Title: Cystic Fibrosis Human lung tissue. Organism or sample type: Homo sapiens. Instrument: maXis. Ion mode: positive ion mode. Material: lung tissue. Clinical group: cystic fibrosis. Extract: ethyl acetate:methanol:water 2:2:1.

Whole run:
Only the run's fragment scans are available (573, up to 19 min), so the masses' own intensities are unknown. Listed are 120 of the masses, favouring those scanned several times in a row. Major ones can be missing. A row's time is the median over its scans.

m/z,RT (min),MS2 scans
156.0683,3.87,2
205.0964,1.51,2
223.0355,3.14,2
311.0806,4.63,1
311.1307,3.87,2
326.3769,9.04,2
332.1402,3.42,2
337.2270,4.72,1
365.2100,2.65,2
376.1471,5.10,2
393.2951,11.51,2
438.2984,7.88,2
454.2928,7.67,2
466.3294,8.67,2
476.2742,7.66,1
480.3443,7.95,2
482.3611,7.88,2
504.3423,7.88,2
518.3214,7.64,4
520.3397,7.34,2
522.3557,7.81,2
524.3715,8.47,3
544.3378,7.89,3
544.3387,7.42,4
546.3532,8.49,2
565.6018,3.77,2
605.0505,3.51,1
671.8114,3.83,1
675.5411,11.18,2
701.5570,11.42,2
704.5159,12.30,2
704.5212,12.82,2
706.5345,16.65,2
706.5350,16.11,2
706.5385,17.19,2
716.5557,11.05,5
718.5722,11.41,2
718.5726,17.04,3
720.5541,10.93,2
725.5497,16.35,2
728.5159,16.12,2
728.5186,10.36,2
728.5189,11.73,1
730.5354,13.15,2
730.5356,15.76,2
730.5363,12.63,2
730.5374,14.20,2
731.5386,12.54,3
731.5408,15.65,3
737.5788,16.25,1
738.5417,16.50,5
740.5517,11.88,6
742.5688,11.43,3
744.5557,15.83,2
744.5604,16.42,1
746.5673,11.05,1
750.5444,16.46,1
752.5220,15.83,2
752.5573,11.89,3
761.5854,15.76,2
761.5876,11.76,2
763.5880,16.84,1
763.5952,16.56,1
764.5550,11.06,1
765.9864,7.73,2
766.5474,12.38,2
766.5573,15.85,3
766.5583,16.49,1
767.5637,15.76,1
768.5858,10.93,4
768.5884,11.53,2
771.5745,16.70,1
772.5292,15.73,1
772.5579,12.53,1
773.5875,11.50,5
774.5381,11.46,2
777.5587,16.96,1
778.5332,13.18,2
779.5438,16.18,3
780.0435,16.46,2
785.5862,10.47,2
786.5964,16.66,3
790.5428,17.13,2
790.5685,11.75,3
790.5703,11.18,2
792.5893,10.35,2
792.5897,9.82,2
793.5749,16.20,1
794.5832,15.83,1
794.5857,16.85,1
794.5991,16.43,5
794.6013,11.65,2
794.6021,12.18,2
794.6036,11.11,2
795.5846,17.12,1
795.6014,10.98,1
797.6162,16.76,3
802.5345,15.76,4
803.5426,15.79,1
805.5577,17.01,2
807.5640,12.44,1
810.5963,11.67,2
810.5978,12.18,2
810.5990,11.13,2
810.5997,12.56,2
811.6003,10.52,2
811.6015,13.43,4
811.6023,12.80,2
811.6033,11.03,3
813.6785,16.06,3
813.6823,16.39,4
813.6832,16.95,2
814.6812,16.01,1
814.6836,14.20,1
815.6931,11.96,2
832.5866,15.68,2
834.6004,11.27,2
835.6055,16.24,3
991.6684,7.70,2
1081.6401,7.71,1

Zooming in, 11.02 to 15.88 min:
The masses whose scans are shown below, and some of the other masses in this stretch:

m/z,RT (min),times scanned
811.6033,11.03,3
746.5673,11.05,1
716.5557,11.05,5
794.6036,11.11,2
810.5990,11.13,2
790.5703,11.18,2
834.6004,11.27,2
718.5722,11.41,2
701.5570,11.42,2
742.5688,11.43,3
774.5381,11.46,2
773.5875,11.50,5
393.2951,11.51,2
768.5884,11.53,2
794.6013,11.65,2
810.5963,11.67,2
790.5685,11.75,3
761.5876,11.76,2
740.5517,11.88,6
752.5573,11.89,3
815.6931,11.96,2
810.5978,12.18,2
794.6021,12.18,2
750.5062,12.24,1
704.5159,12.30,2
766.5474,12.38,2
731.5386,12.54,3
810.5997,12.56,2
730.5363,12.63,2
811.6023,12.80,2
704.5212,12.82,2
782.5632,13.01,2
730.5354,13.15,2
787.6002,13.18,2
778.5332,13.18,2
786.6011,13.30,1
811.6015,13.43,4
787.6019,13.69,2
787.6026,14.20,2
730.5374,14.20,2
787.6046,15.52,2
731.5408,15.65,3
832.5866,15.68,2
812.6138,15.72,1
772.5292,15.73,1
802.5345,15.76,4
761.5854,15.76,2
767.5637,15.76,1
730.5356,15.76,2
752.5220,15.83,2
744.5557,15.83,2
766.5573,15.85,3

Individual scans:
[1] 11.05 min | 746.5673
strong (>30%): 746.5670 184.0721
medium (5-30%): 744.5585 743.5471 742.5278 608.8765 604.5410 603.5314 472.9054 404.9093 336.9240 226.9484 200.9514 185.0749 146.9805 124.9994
C41H81NO8P+; most likely C41H80NO8P as [M+H]+. No structure assigned. Confidence 1.00.
Peak formulas, by exact mass:
- m/z 603.5314 C39H71O4+
- m/z 604.5410 C35H75NO4P+
- m/z 746.5670 precursor

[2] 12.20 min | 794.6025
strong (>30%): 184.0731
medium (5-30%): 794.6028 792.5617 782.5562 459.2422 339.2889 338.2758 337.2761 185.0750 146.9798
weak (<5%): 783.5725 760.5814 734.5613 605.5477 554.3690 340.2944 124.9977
C46H85NO7P+; most likely C46H84NO7P as [M+H]+. No structure assigned. Confidence 1.00.
Peak formulas, by exact mass:
- m/z 337.2761 C24H35N+•
- m/z 339.2889 C21H39O3+
- m/z 605.5477 C39H73O4+
- m/z 794.6028 precursor

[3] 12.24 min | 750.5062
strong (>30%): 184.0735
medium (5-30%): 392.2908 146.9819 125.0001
C42H73NO8P+; most likely C42H72NO8P as [M+H]+. No structure assigned. Confidence 0.91.
Peak formulas, by exact mass:
- m/z 392.2908 C20H43NO4P+

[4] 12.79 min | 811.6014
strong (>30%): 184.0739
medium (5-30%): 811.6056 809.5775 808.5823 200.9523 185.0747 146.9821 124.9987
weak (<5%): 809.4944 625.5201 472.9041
Probably PC 38:4, C46H84NO8P, as [M+H]+. What was isolated is the M+1 isotope of that ion. Confidence 0.87.

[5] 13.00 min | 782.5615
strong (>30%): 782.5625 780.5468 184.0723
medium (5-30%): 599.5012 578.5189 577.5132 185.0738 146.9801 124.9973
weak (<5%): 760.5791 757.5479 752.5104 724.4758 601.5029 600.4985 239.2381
Ion formula probably C44H81NO8P+. Confidence 0.70.
Peak formulas, by exact mass:
- m/z 599.5012 C39H67O4+
- m/z 600.4985 C38H66NO4+
- m/z 782.5625 precursor

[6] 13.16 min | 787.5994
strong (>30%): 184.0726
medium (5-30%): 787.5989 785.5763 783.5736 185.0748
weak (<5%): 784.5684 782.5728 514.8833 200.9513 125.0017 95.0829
Ion formula probably C44H85NO8P+. What was isolated is the M+1 isotope of that ion. Confidence 0.79.

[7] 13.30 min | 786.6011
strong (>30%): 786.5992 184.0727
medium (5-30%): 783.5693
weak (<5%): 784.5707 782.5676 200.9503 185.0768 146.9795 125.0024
Ion formula C44H85NO8P+; adduct and structure open. Confidence 0.97. Class: Glycerophospholipids. A better scan would help confirm this.

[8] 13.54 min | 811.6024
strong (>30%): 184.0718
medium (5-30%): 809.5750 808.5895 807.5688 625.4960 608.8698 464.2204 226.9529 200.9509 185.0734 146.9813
Probably PC 38:4, C46H84NO8P, as [M+H]+. What was isolated is the M+1 isotope of that ion. Confidence 0.89.

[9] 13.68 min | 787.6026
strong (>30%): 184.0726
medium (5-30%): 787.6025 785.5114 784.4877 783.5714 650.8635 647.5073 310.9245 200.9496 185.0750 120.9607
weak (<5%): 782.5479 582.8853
Ion formula C44H85NO8P+; adduct and structure open. What was isolated is the M+1 isotope of that ion. Confidence 0.92.

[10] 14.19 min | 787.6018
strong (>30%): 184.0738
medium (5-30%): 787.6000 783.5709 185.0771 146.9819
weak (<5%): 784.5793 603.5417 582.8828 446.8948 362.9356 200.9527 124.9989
Ion formula C44H85NO8P+; adduct and structure open. What was isolated is the M+1 isotope of that ion. Confidence 0.93.

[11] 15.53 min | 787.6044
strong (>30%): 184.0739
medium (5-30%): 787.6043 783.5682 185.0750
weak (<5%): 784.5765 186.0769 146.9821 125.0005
Ion formula C44H85NO8P+; adduct and structure open. What was isolated is the M+1 isotope of that ion. Confidence 0.95.

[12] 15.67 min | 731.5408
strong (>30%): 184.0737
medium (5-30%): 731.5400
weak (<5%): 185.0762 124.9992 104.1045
Ion formula C40H77NO8P+; adduct and structure open. What was isolated is the M+1 isotope of that ion. Confidence 0.93.

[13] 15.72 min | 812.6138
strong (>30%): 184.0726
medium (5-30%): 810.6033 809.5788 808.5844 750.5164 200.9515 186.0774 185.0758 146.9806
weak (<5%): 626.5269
[M+H]+ of PC 38:3, C46H86NO8P. Confidence 0.96.
Peak formulas, by exact mass:
- m/z 626.5269 C37H73NO4P+

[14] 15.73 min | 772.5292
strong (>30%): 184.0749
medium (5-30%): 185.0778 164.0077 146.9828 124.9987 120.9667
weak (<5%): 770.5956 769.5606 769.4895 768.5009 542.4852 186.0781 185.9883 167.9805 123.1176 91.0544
Ion formula probably C45H75NO7P+.

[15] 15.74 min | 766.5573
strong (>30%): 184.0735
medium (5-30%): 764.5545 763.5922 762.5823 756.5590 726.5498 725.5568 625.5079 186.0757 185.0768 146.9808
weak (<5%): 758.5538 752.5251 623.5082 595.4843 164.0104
C40H81NO10P+; most likely C40H80NO10P as [M+H]+. No structure assigned. A better scan would help confirm this. Confidence 0.82.
Peak formulas, by exact mass:
- m/z 164.0104 C4H7NO4P+

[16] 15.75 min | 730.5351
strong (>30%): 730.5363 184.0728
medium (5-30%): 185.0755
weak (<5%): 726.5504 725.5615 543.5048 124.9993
PC 32:2, C40H76NO8P, [M+H]+; phosphatidylcholine by its class-specific fragments.

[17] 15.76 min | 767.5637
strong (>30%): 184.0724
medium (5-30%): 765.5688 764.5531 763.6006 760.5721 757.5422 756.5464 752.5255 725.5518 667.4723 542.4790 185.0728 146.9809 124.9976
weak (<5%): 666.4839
Ion formula probably C43H80N2O7P+. Another ion of the same compound would help confirm this. Confidence 0.80.
Peak formulas, by exact mass:
- m/z 666.4839 C38H69NO6P+

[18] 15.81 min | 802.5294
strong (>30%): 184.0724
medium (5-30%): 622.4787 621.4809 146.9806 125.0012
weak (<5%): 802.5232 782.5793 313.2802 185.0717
Ion formula probably C44H78NNaO8P+. Confidence 0.87. Class: Glycerophospholipids.

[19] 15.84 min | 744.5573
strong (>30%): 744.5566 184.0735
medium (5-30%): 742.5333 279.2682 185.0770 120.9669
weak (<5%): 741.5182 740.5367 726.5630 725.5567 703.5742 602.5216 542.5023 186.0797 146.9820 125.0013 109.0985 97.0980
C41H79NO8P+; most likely C41H78NO8P as [M+H]+. No structure assigned. Confidence 0.95.
Peak formulas, by exact mass:
- m/z 279.2682 C19H35O+
- m/z 744.5566 precursor

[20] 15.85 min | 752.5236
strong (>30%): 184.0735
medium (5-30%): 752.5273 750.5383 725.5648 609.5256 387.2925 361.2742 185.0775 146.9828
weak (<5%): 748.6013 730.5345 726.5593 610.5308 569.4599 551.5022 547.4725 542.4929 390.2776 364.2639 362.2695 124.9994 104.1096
Elutes with scan 16, and together they fit one molecule, C40H76NO8P, as [M+H]+ there and [M+Na]+ here. Without that clue: Ion formula probably C42H75NO8P+. A better scan would help confirm this. Confidence 0.71.
Peak formulas, by exact mass:
- m/z 361.2742 C23H37O3+
- m/z 542.4929 C36H64NO2+
- m/z 609.5256 C41H69O3+
- m/z 752.5273 precursor

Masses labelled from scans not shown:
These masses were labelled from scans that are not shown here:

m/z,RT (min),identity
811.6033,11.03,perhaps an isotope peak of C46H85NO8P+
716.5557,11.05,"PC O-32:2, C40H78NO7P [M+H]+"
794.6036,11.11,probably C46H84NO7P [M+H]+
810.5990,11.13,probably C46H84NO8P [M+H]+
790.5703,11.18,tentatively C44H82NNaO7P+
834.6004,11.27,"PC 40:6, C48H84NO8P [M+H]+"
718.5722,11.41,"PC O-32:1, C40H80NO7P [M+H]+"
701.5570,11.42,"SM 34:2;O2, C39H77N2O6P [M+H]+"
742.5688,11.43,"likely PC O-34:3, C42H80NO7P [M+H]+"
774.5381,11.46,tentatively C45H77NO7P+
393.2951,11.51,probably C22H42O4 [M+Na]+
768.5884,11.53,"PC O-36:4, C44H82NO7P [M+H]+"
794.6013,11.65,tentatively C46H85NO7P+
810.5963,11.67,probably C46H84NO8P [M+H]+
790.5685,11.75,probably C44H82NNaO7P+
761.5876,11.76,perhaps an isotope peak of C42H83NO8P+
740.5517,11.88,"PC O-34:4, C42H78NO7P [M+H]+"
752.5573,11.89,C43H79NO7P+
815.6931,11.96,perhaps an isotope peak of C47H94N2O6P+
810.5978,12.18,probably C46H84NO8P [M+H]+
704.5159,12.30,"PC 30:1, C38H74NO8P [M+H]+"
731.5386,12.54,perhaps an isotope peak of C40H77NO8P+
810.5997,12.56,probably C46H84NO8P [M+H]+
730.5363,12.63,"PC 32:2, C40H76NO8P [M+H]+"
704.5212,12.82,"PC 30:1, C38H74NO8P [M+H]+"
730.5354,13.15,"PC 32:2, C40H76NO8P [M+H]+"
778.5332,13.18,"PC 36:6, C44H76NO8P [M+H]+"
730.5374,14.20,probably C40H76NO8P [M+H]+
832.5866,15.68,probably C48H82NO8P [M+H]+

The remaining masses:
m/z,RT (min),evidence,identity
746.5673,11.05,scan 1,probably C41H80NO8P [M+H]+
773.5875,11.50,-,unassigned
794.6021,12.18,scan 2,probably C46H84NO7P [M+H]+
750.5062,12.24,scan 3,probably C42H72NO8P [M+H]+
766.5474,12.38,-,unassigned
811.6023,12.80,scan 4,perhaps an isotope peak of C46H85NO8P+
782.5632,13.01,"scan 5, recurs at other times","tentatively C44H81NO8P+ (perhaps background, or a peak's tail)"
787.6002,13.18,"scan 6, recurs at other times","perhaps an isotope peak of C44H85NO8P+ (perhaps background, or a peak's tail)"
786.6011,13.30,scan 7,probably C44H85NO8P+
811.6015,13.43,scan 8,perhaps an isotope peak of C46H85NO8P+
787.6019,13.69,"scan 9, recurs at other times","perhaps an isotope peak of C44H85NO8P+ (perhaps background, or a peak's tail)"
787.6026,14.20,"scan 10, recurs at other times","perhaps an isotope peak of C44H85NO8P+ (perhaps background, or a peak's tail)"
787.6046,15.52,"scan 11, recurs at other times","perhaps an isotope peak of C44H85NO8P+ (perhaps background, or a peak's tail)"
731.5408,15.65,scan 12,perhaps an isotope peak of C40H77NO8P+
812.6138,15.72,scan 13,"PC 38:3, C46H86NO8P [M+H]+"
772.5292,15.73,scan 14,tentatively C45H75NO7P+
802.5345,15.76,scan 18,tentatively C44H78NNaO8P+
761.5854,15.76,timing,probably [M+NH4]+ of the molecule that gives 744.5557 (C41H78NO8P)
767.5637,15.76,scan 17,tentatively C43H80N2O7P+
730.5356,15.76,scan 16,"PC 32:2, C40H76NO8P [M+H]+"
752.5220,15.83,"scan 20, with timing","tentatively C42H75NO8P+, though it may just be [M+Na]+ of the molecule that gives 730.5356 (PC 32:2)"
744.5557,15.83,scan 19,probably C41H78NO8P [M+H]+
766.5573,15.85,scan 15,probably C40H80NO10P [M+H]+

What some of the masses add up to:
- At 15.83 min, 2 masses probably come from one molecule, C41H78NO8P: 744.5557 [M+H]+ and 761.5854 [M+NH4]+.